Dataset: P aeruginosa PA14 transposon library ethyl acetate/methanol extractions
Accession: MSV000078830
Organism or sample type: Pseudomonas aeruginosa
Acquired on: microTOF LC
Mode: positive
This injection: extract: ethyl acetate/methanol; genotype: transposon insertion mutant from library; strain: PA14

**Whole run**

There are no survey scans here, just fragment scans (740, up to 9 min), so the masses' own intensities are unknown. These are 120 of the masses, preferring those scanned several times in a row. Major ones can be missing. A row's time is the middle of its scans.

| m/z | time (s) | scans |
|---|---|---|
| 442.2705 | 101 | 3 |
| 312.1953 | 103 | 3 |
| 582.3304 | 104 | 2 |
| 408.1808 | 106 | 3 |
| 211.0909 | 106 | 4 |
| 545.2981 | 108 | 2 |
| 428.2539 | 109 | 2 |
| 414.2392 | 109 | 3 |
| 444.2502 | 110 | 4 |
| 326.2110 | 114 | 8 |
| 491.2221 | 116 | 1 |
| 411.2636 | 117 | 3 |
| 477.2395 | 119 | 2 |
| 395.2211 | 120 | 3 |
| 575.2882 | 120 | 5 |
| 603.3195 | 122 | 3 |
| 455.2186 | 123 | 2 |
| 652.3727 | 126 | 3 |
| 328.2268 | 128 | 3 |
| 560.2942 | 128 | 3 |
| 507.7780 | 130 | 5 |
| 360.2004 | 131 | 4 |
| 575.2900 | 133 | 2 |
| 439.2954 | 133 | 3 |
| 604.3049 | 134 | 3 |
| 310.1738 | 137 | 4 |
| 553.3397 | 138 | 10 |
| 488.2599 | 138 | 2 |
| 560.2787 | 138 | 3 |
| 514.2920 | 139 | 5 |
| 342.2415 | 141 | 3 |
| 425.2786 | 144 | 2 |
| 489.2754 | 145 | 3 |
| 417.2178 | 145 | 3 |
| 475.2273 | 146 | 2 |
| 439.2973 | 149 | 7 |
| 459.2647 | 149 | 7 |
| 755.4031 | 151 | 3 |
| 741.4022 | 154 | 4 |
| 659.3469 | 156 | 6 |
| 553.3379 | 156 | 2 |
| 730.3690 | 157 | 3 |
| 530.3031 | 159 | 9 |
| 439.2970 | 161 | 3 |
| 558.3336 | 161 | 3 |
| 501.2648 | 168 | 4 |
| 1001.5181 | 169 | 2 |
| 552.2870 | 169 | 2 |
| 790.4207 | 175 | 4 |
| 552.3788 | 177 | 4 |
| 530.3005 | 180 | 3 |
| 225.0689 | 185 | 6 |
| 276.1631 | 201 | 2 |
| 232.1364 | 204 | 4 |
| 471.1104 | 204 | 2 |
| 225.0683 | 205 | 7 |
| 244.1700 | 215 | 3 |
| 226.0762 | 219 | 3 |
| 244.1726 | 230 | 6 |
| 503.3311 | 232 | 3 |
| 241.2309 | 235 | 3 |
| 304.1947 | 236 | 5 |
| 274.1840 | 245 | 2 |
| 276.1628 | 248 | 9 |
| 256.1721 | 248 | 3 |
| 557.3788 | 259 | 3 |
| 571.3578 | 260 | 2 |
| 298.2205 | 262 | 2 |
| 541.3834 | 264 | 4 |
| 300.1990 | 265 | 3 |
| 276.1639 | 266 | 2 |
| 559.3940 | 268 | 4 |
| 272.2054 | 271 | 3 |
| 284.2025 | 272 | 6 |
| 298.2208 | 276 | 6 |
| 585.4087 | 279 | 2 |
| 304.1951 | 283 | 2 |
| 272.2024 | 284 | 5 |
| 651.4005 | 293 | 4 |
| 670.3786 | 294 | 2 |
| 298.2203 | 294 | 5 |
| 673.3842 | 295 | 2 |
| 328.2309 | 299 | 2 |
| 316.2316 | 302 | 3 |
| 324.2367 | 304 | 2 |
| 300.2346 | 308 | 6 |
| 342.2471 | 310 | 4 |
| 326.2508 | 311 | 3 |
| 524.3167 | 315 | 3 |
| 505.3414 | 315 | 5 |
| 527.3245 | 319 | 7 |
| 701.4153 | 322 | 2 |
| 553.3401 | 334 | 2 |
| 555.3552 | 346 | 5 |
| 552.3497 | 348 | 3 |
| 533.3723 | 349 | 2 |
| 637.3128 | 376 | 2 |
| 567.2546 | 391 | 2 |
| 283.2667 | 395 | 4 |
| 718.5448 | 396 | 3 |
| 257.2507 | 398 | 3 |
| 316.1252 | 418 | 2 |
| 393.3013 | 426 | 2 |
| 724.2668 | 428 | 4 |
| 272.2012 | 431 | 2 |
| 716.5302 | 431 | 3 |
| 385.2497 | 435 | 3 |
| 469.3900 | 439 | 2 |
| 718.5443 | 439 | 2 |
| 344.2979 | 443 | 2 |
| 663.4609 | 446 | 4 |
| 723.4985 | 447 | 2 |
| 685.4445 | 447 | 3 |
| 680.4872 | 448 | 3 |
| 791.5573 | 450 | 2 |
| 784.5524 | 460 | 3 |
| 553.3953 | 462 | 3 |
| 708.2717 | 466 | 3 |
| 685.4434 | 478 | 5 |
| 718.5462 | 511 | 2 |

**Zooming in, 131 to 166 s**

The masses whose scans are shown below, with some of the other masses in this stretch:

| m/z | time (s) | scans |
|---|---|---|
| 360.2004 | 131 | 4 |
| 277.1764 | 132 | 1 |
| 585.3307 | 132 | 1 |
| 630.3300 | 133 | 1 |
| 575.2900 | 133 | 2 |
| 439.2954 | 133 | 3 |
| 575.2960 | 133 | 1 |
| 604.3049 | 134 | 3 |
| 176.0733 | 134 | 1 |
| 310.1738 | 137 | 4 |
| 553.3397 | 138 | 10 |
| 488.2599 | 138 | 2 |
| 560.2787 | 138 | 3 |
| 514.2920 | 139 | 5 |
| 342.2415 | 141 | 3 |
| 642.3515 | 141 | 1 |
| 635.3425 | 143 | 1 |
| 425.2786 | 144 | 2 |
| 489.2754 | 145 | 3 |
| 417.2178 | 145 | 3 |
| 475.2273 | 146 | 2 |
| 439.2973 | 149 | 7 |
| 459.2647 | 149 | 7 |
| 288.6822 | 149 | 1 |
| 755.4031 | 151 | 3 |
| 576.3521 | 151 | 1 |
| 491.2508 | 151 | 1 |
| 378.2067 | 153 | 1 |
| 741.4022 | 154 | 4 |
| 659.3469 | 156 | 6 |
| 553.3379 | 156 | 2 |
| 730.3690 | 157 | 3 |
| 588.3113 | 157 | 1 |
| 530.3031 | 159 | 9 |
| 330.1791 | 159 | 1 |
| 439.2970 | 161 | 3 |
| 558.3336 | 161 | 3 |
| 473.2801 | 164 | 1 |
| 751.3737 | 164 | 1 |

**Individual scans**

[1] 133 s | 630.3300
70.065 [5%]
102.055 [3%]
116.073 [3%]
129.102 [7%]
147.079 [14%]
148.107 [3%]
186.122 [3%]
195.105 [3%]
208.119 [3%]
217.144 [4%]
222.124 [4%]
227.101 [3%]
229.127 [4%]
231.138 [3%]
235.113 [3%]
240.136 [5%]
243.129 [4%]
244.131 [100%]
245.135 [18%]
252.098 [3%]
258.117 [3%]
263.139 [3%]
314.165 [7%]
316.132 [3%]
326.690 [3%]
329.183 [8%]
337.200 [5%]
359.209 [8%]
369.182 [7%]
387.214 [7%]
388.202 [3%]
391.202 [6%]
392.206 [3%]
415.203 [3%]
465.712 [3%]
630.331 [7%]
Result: Ion C30H44N7O8+, likely [M+H]+ of C30H43N7O8; structure open. A better scan would help confirm this.
Structure candidates for C30H43N7O8 [M+H]+, most likely first: NCCCCC(NC(=O)C1CCC(=O)N1)C(=O)NC(Cc1ccccc1)C(=O)N1CCCC1C(=O)NC(CCC(N)=O)C(=O)O (in silico): 0.13; other: 0.87
Peak assignments: m/z 70.065 C4H8N+; m/z 129.102 C6H13N2O+; m/z 222.124 C11H16N3O2+; m/z 369.182 C21H25N2O4+; m/z 630.331 C30H44N7O8+ precursor

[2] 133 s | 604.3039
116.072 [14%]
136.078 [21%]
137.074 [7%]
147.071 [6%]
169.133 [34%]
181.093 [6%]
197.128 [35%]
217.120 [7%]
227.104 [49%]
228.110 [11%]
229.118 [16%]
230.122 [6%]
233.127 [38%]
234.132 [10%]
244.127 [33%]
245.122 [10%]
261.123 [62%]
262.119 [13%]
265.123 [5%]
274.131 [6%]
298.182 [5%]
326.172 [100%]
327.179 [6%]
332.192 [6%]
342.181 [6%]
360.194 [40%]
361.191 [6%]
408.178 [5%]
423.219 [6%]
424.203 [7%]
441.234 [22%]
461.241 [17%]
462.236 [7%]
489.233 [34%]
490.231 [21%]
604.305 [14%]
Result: Ion C29H42N5O9+, likely [M+H]+ of C29H41N5O9; structure open. A better scan would help confirm this.
Structure candidates for C29H41N5O9 [M+H]+, most likely first: beta-casochemotide-1, CC(C)C(NC(=O)C1CCCN1C(=O)C(N)Cc1ccc(O)cc1)C(=O)NC(CCC(=O)O)C(=O)N1CCCC1C(=O)O: 0.33; other: 0.67
Peak assignments: m/z 116.072 C5H10NO2+; m/z 169.133 C9H17N2O+; m/z 181.093 C4H13N4O4+; m/z 197.128 C10H17N2O2+; m/z 229.118 C10H17N2O4+; m/z 245.122 C9H17N4O4+; m/z 261.123 C14H17N2O3+; m/z 262.119 C13H16N3O3+; m/z 265.123 C18H17O2+; m/z 298.182 C19H24NO2+; m/z 332.192 C13H26N5O5+; m/z 489.233 C24H33N4O7+

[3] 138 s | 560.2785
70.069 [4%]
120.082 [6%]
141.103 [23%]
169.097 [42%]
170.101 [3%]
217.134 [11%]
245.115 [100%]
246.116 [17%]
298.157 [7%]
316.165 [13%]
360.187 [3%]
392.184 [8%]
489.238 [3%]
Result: [M+H]+ of C27H37N5O8; probably CC(N)C(=O)N1CCCC1C(=O)NC(Cc1ccccc1)C(=O)N1CCCC1C(=O)NC(CCC(=O)O)C(=O)O or a near isomer. Likely class: Polypeptides.
Peak assignments: m/z 120.082 C8H10N+; m/z 141.103 C7H13N2O+; m/z 169.097 C8H13N2O2+; m/z 217.134 C13H17N2O+

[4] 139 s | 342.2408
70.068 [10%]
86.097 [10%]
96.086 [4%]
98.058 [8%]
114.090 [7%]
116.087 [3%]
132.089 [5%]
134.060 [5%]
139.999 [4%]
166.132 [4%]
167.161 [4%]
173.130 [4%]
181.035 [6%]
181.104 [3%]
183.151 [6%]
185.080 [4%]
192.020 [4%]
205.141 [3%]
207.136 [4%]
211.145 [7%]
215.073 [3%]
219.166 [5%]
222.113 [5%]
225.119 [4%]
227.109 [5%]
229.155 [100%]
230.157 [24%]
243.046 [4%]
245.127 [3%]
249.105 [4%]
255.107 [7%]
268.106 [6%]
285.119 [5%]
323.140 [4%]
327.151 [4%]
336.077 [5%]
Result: [M+H]+ of C17H31N3O4; a weak lead is diprotin A, CCC(C)C(N)C(=O)N1CCCC1C(=O)NC(C(=O)O)C(C)CC or something close to it.
Structure candidates for C17H31N3O4 [M+H]+, most likely first: diprotin A, CCC(C)C(N)C(=O)N1CCCC1C(=O)NC(C(=O)O)C(C)CC: 0.34; Ile-Pro-Leu, CCC(C)C(N)C(=O)N1CCCC1C(=O)NC(CC(C)C)C(=O)O: 0.05; Leu-Pro-Ile, CCC(C)C(NC(=O)C1CCCN1C(=O)C(N)CC(C)C)C(=O)O: 0.03; other: 0.58
Peak assignments: m/z 86.097 C5H12N+; m/z 114.090 C6H12NO+; m/z 134.060 C8H8NO+; m/z 183.151 C10H19N2O+; m/z 185.080 C9H13O4+; m/z 211.145 C11H19N2O2+; m/z 229.155 C11H21N2O3+

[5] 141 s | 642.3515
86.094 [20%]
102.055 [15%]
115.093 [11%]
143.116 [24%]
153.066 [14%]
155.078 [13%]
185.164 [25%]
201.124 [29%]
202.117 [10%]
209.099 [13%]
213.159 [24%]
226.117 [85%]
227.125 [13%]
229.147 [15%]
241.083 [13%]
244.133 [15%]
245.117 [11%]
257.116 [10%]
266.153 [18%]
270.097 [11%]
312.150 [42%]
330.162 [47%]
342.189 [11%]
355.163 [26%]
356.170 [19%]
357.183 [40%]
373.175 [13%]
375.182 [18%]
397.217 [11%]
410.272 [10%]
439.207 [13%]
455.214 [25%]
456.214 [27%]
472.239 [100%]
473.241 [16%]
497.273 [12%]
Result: Tentative composition C28H48N7O10+. A better scan would help confirm this.
Peak assignments: m/z 102.055 C4H8NO2+; m/z 153.066 C7H9N2O2+; m/z 185.164 C10H21N2O+; m/z 201.124 C9H17N2O3+; m/z 213.159 C11H21N2O2+; m/z 229.147 C13H17N4+

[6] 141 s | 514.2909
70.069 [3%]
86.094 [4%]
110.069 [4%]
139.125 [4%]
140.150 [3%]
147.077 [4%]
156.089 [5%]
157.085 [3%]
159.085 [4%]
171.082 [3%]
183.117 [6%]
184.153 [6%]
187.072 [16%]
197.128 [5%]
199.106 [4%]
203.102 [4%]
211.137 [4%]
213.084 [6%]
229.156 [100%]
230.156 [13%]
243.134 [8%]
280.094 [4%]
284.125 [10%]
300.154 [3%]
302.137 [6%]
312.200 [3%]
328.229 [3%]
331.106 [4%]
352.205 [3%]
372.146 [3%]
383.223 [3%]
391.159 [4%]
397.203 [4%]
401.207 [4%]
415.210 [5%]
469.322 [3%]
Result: Ion C23H40N5O8+, likely [M+H]+ of C23H39N5O8; structure open. A better scan would help confirm this.
Peak assignments: m/z 156.089 C5H10N5O+; m/z 183.117 C14H15+; m/z 187.072 C7H11N2O4+; m/z 197.128 C10H17N2O2+; m/z 213.084 C4H13N4O6+; m/z 229.156 C11H21N2O3+; m/z 230.156 C15H20NO+; m/z 243.134 C11H19N2O4+; m/z 284.125 C12H18N3O5+; m/z 302.137 C12H20N3O6+; m/z 397.203 C18H29N4O6+

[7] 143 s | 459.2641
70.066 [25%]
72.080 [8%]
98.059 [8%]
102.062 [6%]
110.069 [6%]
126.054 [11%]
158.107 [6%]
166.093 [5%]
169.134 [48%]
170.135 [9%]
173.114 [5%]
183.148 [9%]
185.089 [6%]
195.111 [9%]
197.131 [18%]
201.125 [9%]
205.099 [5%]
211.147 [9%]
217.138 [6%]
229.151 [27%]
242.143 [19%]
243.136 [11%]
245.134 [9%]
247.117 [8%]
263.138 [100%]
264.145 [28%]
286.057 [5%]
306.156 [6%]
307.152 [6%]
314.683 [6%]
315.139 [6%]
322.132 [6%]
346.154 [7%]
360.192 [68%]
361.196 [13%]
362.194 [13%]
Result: Tentative composition C24H35N4O5+. A better scan would help confirm this.
Peak assignments: m/z 70.066 C4H8N+; m/z 72.080 C4H10N+; m/z 98.059 C5H8NO+; m/z 126.054 C6H8NO2+; m/z 169.134 C9H17N2O+; m/z 183.148 C10H19N2O+; m/z 245.134 C19H17+; m/z 247.117 C12H15N4O2+; m/z 263.138 C14H19N2O3+; m/z 307.152 C17H23O5+; m/z 315.139 C22H19O2+; m/z 346.154 C21H20N3O2+; m/z 360.192 C19H26N3O4+ (C5H9NO lost); m/z 362.194 C20H28NO5+ (C4H7N3 lost)

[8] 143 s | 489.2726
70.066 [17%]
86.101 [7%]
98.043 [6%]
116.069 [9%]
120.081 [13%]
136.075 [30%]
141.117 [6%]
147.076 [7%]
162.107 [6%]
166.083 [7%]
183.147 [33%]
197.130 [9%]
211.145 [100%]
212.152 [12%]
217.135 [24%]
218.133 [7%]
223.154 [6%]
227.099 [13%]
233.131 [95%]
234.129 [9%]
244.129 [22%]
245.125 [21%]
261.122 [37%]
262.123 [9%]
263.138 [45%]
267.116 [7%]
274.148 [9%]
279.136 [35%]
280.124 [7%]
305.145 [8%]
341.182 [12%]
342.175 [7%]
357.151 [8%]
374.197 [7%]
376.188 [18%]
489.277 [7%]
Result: [M+H]+ of C25H36N4O6; a weak lead is CC(C)CC(N)C(=O)N1CCCC1C(=O)NC(Cc1ccc(O)cc1)C(=O)N1CCCC1C(=O)O or something close to it. A better scan would help confirm this.
Structure candidates for C25H36N4O6 [M+H]+, most likely first: CC(C)CC(N)C(=O)N1CCCC1C(=O)NC(Cc1ccc(O)cc1)C(=O)N1CCCC1C(=O)O: 0.27; CCC(C)C(N)C(=O)N1CCCC1C(=O)NC(Cc1ccc(O)cc1)C(=O)N1CCCC1C(=O)O (in silico): 0.04; other: 0.69
Peak assignments: m/z 70.066 C4H8N+; m/z 120.081 C8H10N+; m/z 136.075 C8H10NO+; m/z 147.076 C5H11N2O3+; m/z 166.083 C4H12N3O4+; m/z 197.130 C10H17N2O2+; m/z 211.145 C11H19N2O2+; m/z 217.135 C13H17N2O+; m/z 227.099 C5H15N4O6+; m/z 234.129 C17H16N+; m/z 244.129 C10H18N3O4+; m/z 245.125 C9H17N4O4+; m/z 305.145 C11H21N4O6+; m/z 374.197 C21H28NO5+

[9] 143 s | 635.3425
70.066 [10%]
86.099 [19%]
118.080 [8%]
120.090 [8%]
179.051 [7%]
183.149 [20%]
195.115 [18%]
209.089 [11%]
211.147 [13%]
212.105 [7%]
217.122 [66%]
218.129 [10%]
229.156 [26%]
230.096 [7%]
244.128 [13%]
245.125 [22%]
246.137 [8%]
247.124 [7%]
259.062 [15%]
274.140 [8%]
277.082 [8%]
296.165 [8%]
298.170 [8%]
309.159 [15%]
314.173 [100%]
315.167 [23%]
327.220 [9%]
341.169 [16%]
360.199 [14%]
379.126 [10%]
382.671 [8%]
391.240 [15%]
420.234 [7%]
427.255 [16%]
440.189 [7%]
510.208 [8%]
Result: Tentative composition C30H47N6O9+. A better scan would help confirm this.
Peak assignments: m/z 70.066 C4H8N+; m/z 183.149 C10H19N2O+; m/z 195.115 C15H15+; m/z 209.089 C5H13N4O5+; m/z 218.129 C12H16N3O+; m/z 244.128 C10H18N3O4+; m/z 245.125 C9H17N4O4+; m/z 246.137 C12H16N5O+; m/z 247.124 C17H15N2+; m/z 274.140 C11H20N3O5+; m/z 296.165 C19H22NO2+; m/z 298.170 C9H24N5O6+; m/z 379.126 C16H19N4O7+; m/z 440.189 C21H30NO9+

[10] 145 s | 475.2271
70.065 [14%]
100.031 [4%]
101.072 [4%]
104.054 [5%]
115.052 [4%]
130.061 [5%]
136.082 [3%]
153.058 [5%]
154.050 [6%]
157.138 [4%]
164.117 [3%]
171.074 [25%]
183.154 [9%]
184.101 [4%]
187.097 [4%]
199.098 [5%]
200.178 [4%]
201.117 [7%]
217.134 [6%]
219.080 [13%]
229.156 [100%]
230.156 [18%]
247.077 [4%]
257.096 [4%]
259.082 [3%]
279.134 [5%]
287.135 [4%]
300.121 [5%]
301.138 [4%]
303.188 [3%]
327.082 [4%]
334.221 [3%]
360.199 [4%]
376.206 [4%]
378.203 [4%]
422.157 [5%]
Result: Ion C20H35N4O7S+, likely [M+H]+ of C20H34N4O7S; structure open. A better scan would help confirm this.
Peak assignments: m/z 70.065 C4H8N+; m/z 104.054 C4H10NS+; m/z 130.061 C4H8N3O2+; m/z 153.058 C5H13O3S+; m/z 154.050 C7H8NO3+; m/z 201.117 C8H17N4S+

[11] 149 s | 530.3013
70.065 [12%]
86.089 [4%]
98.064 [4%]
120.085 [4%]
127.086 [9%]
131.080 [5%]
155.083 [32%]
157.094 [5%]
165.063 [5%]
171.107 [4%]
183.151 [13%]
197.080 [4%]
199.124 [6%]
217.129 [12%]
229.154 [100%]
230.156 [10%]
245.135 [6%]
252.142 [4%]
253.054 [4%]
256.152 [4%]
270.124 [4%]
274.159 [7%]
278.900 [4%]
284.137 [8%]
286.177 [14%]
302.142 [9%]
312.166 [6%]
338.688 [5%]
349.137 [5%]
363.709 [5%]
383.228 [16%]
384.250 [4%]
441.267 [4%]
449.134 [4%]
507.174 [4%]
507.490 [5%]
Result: [M+H]+ of C27H39N5O6; a weak lead is CCC(C)C(NC(=O)C1CCCN1C(=O)CNC(=O)C1CCCN1C(=O)C(N)Cc1ccccc1)C(=O)O or something close to it. Likely class: Polypeptides.
Structure candidates for C27H39N5O6 [M+H]+, most likely first: CCC(C)C(NC(=O)C1CCCN1C(=O)CNC(=O)C1CCCN1C(=O)C(N)Cc1ccccc1)C(=O)O: 0.36; CC(C)CC(NC(=O)C1CCCN1C(=O)CNC(=O)C1CCCN1C(=O)C(N)Cc1ccccc1)C(=O)O (in silico): 0.08; CCC(C)C(NC(=O)C1CCCN1C(=O)C(Cc1ccccc1)NC(=O)C1CCCN1C(=O)CN)C(=O)O: 0.04; other: 0.52
Peak assignments: m/z 70.065 C4H8N+; m/z 127.086 C6H11N2O+; m/z 155.083 C7H11N2O2+; m/z 183.151 C10H19N2O+; m/z 199.124 C13H15N2+; m/z 217.129 C8H17N4O3+; m/z 229.154 C11H21N2O3+; m/z 245.135 C19H17+; m/z 270.124 C15H16N3O2+; m/z 274.159 C20H20N+; m/z 286.177 C13H24N3O4+; m/z 302.142 C17H20NO4+; m/z 312.166 C13H22N5O4+; m/z 349.137 C17H21N2O6+; m/z 383.228 C18H31N4O5+; m/z 441.267 C21H37N4O6+ (C6H3N lost)

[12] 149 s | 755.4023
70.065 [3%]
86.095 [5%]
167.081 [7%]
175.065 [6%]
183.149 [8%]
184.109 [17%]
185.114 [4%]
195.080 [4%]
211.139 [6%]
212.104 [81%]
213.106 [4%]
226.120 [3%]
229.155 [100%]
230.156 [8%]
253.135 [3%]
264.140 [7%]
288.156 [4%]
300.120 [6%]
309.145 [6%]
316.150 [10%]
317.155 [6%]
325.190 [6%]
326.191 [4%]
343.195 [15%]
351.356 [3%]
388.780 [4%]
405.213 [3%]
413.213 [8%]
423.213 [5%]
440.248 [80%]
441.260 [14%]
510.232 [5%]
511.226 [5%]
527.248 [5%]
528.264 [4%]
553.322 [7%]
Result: Ion C33H55N8O12+, likely [M+H]+ of C33H54N8O12; structure open.
Peak assignments: m/z 86.095 C5H12N+; m/z 167.081 C8H11N2O2+; m/z 183.149 C10H19N2O+; m/z 184.109 C8H14N3O2+; m/z 195.080 C14H11O+; m/z 212.104 C9H14N3O3+

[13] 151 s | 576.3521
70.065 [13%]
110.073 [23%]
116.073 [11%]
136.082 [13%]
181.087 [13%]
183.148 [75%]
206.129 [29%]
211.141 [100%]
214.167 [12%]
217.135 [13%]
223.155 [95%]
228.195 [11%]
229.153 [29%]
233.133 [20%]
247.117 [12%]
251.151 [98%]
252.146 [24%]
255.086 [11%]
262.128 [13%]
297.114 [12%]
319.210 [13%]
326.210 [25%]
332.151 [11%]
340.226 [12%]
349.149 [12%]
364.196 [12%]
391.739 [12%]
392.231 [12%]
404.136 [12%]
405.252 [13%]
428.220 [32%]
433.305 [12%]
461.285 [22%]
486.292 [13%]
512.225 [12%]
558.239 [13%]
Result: Ion C28H46N7O6+, likely [M+H]+ of C28H45N7O6; structure open. Likely class: Polypeptides. A better scan would help confirm this.
Peak assignments: m/z 70.065 C4H8N+; m/z 181.087 C10H13O3+; m/z 183.148 C10H19N2O+; m/z 206.129 C11H16N3O+; m/z 211.141 C6H19N4O4+; m/z 214.167 C9H20N5O+; m/z 217.135 C13H17N2O+; m/z 229.153 C11H21N2O3+; m/z 233.133 C18H17+; m/z 332.151 C18H22NO5+; m/z 349.149 C16H21N4O5+; m/z 392.231 C19H30N5O4+; m/z 428.220 C23H30N3O5+

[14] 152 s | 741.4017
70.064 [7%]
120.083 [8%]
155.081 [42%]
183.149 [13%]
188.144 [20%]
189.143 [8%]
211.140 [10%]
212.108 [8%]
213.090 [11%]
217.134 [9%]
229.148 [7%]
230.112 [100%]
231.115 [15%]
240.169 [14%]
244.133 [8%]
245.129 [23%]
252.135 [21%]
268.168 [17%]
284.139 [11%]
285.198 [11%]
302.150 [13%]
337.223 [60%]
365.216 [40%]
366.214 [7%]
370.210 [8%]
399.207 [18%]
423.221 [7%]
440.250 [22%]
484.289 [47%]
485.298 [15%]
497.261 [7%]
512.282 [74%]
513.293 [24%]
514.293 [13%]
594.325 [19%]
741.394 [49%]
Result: [M+H]+ of C36H52N8O9; a weak lead is CCC(C)C(NC(=O)C1CCCN1C(=O)CNC(=O)C1CCCN1C(=O)C(N)Cc1ccccc1)C(=O)N1CCCC1C(=O)NC(CC(N)=O)C(=O)O or something close to it.
Peak assignments: m/z 70.064 C4H8N+; m/z 120.083 C8H10N+; m/z 155.081 C7H11N2O2+; m/z 183.149 C10H19N2O+; m/z 188.144 C13H18N+; m/z 217.134 C13H17N2O+; m/z 252.135 C12H18N3O3+; m/z 284.139 C16H18N3O2+; m/z 741.394 C36H53N8O9+ precursor

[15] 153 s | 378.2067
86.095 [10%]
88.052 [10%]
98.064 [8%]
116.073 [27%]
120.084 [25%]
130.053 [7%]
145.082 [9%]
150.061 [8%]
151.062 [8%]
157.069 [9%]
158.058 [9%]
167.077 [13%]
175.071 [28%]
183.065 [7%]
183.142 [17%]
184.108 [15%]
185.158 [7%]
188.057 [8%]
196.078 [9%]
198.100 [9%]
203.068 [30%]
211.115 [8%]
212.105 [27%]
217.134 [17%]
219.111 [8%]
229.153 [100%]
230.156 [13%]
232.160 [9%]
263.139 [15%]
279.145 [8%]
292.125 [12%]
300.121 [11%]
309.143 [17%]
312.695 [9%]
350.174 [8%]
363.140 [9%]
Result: Tentative composition C19H28N3O5+. A better scan would help confirm this.
Peak assignments: m/z 86.095 C5H12N+; m/z 151.062 C5H11O5+; m/z 158.058 C10H8NO+; m/z 175.071 C6H11N2O4+; m/z 183.065 C9H11O4+; m/z 184.108 C8H14N3O2+; m/z 196.078 C13H10NO+; m/z 217.134 C13H17N2O+; m/z 219.111 C12H15N2O2+; m/z 229.153 C11H21N2O3+; m/z 263.139 C14H19N2O3+; m/z 300.121 C17H18NO4+; m/z 309.143 C15H21N2O5+ (C4H7N lost); m/z 350.174 C17H24N3O5+ (C2H4 lost)

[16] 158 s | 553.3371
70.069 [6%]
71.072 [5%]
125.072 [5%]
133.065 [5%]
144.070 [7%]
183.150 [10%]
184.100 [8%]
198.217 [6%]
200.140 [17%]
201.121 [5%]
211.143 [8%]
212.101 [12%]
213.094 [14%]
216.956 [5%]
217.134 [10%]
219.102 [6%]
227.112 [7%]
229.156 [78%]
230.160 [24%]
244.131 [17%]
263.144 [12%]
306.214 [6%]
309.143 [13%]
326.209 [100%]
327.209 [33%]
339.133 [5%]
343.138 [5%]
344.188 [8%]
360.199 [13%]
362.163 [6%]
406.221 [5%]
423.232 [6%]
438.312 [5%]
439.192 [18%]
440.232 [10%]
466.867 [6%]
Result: [M+H]+ of C26H44N6O7; a weak lead is CCC(C)C(NC(=O)C(N)CC(N)=O)C(=O)N1CCCC1C(=O)N1CCCC1C(=O)NC(CC(C)C)C(=O)O or something close to it. Likely class: Polypeptides. A better scan would help confirm this.
Structure candidates for C26H44N6O7 [M+H]+, most likely first: CCC(C)C(NC(=O)C(N)CC(N)=O)C(=O)N1CCCC1C(=O)N1CCCC1C(=O)NC(CC(C)C)C(=O)O: 0.28; CCC(C)C(NC(=O)C1CCCN1C(=O)C1CCCN1C(=O)C(NC(=O)C(N)CC(N)=O)C(C)CC)C(=O)O (in silico): 0.08; other: 0.64
Peak assignments: m/z 125.072 C6H9N2O+; m/z 133.065 C9H9O+; m/z 183.150 C10H19N2O+; m/z 200.140 C9H18N3O2+; m/z 211.143 C11H19N2O2+; m/z 217.134 C13H17N2O+; m/z 219.102 C13H15O3+; m/z 339.133 C14H19N4O6+; m/z 343.138 C12H19N6O6+; m/z 344.188 C20H26NO4+; m/z 439.192 C18H27N6O7+; m/z 440.232 C23H30N5O4+

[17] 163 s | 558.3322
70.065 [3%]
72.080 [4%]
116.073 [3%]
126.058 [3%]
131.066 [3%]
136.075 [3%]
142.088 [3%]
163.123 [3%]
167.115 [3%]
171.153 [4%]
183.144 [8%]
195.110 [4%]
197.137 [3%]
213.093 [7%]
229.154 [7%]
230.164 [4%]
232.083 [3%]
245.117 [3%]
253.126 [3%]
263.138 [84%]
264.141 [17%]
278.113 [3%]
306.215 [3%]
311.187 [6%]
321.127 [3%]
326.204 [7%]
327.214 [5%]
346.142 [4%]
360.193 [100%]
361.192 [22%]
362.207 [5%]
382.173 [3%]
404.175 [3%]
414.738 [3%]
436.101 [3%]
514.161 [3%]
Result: [M+H]+ of C29H43N5O6; probably CC(C)C(N)C(=O)NC(C(=O)N1CCCC1C(=O)N1CCCC1C(=O)NC(Cc1ccccc1)C(=O)O)C(C)C or a near isomer.
Peak assignments: m/z 213.093 C14H13O2+; m/z 229.154 C11H21N2O3+; m/z 263.138 C14H19N2O3+; m/z 327.214 C18H31O5+; m/z 360.193 C19H26N3O4+

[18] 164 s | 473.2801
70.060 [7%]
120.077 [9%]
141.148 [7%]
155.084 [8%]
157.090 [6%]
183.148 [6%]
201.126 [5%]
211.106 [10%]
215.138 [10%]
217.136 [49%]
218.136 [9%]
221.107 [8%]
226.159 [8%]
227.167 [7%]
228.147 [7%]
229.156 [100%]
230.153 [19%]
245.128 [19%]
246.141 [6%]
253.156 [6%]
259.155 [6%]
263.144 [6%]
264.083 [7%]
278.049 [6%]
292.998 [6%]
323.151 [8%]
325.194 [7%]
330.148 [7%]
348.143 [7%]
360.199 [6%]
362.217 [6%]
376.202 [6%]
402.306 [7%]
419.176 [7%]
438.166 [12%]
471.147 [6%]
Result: Ion C25H37N4O5+, likely [M+H]+ of C25H36N4O5; structure open. Likely class: Polypeptides. A better scan would help confirm this.
Structure candidates for C25H36N4O5 [M+H]+, most likely first: CCC(C)C(NC(=O)C1CCCN1C(=O)C(Cc1ccccc1)NC(=O)C1CCCN1)C(=O)O (in silico): 0.15; CC(C)CC(NC(=O)C1CCCN1C(=O)C(Cc1ccccc1)NC(=O)C1CCCN1)C(=O)O (in silico): 0.03; other: 0.82
Peak assignments: m/z 120.077 C3H10N3O2+; m/z 155.084 C12H11+; m/z 183.148 C10H19N2O+; m/z 201.126 C14H17O+; m/z 215.138 C10H19N2O3+; m/z 217.136 C13H17N2O+; m/z 221.107 C15H13N2+; m/z 226.159 C16H20N+; m/z 228.147 C14H18N3+; m/z 229.156 C11H21N2O3+; m/z 245.128 C14H17N2O2+; m/z 263.144 C19H19O+; m/z 325.194 C20H25N2O2+; m/z 360.199 C24H26NO2+; m/z 376.202 C23H26N3O2+

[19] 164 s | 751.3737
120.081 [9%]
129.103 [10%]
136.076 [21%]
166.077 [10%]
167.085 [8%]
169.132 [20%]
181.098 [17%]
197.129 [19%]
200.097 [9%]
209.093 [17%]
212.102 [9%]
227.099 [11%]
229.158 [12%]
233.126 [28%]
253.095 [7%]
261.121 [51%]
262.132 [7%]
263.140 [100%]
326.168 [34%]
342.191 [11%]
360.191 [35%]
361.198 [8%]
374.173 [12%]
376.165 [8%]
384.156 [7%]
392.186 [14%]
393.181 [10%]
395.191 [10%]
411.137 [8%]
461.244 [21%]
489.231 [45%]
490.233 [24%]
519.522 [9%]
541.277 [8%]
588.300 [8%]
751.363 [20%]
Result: Tentative composition C38H51N6O10+. A better scan would help confirm this.
Structure candidates for C38H50N6O10 [M+H]+, most likely first: CC(C)C(NC(=O)C1CCCN1C(=O)C(N)Cc1ccc(O)cc1)C(=O)NC(CCC(=O)O)C(=O)N1CCCC1C(=O)NC(Cc1ccccc1)C(=O)O: 0.42; other: 0.58
Peak assignments: m/z 120.081 C8H10N+; m/z 129.103 C6H13N2O+; m/z 136.076 C8H10NO+; m/z 167.085 C13H11+; m/z 169.132 C9H17N2O+; m/z 181.098 C9H13N2O2+; m/z 197.129 C10H17N2O2+; m/z 209.093 C10H13N2O3+; m/z 212.102 C9H14N3O3+; m/z 227.099 C5H15N4O6+; m/z 229.158 C16H21O+; m/z 233.126 C8H17N4O4+; m/z 263.140 C14H19N2O3+; m/z 751.363 C38H51N6O10+ precursor

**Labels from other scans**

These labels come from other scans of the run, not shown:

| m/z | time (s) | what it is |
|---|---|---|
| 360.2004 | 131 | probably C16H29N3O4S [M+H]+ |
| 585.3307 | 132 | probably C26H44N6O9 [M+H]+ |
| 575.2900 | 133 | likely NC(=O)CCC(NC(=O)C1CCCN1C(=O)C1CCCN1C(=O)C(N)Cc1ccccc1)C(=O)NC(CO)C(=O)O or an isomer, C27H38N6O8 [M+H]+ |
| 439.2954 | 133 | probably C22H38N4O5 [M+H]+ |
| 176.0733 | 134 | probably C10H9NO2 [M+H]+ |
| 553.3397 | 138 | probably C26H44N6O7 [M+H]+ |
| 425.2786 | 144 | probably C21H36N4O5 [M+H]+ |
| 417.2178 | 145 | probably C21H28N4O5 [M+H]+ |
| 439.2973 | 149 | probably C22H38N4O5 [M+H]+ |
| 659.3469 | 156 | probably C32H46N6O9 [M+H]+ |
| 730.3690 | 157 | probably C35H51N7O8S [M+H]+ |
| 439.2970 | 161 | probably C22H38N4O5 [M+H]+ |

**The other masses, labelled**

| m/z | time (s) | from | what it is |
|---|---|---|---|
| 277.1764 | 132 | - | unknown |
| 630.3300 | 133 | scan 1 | probably C30H43N7O8 [M+H]+ |
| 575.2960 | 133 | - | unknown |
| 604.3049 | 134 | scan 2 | probably C29H41N5O9 [M+H]+ |
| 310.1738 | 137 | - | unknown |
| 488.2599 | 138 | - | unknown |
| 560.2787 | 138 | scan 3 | likely CC(N)C(=O)N1CCCC1C(=O)NC(Cc1ccccc1)C(=O)N1CCCC1C(=O)NC(CCC(=O)O)C(=O)O or an isomer, C27H37N5O8 [M+H]+ |
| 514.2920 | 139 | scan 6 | probably C23H39N5O8 [M+H]+ |
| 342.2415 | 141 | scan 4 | tentatively diprotin A or an isomer, C17H31N3O4 [M+H]+ |
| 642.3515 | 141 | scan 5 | tentatively C28H48N7O10+ |
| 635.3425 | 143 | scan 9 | tentatively C30H47N6O9+ |
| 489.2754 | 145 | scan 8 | tentatively CC(C)CC(N)C(=O)N1CCCC1C(=O)NC(Cc1ccc(O)cc1)C(=O)N1CCCC1C(=O)O or an isomer, C25H36N4O6 [M+H]+ |
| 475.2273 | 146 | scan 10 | probably C20H34N4O7S [M+H]+ |
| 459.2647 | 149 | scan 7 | tentatively C24H35N4O5+ |
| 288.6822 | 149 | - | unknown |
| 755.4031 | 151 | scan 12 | probably C33H54N8O12 [M+H]+ |
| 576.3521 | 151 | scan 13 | probably C28H45N7O6 [M+H]+ |
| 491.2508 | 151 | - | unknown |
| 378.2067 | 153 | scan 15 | tentatively C19H28N3O5+ |
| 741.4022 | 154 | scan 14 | tentatively CCC(C)C(NC(=O)C1CCCN1C(=O)CNC(=O)C1CCCN1C(=O)C(N)Cc1ccccc1)C(=O)N1CCCC1C(=O)NC(CC(N)=O)C(=O)O or an isomer, C36H52N8O9 [M+H]+ |
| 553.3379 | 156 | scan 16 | tentatively CCC(C)C(NC(=O)C(N)CC(N)=O)C(=O)N1CCCC1C(=O)N1CCCC1C(=O)NC(CC(C)C)C(=O)O or an isomer, C26H44N6O7 [M+H]+ |
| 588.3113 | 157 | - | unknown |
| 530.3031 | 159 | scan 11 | tentatively CCC(C)C(NC(=O)C1CCCN1C(=O)CNC(=O)C1CCCN1C(=O)C(N)Cc1ccccc1)C(=O)O or an isomer, C27H39N5O6 [M+H]+ |
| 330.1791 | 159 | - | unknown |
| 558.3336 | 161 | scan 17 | likely CC(C)C(N)C(=O)NC(C(=O)N1CCCC1C(=O)N1CCCC1C(=O)NC(Cc1ccccc1)C(=O)O)C(C)C or an isomer, C29H43N5O6 [M+H]+ |
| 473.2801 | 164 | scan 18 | probably C25H36N4O5 [M+H]+ |
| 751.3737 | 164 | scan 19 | tentatively C38H51N6O10+ |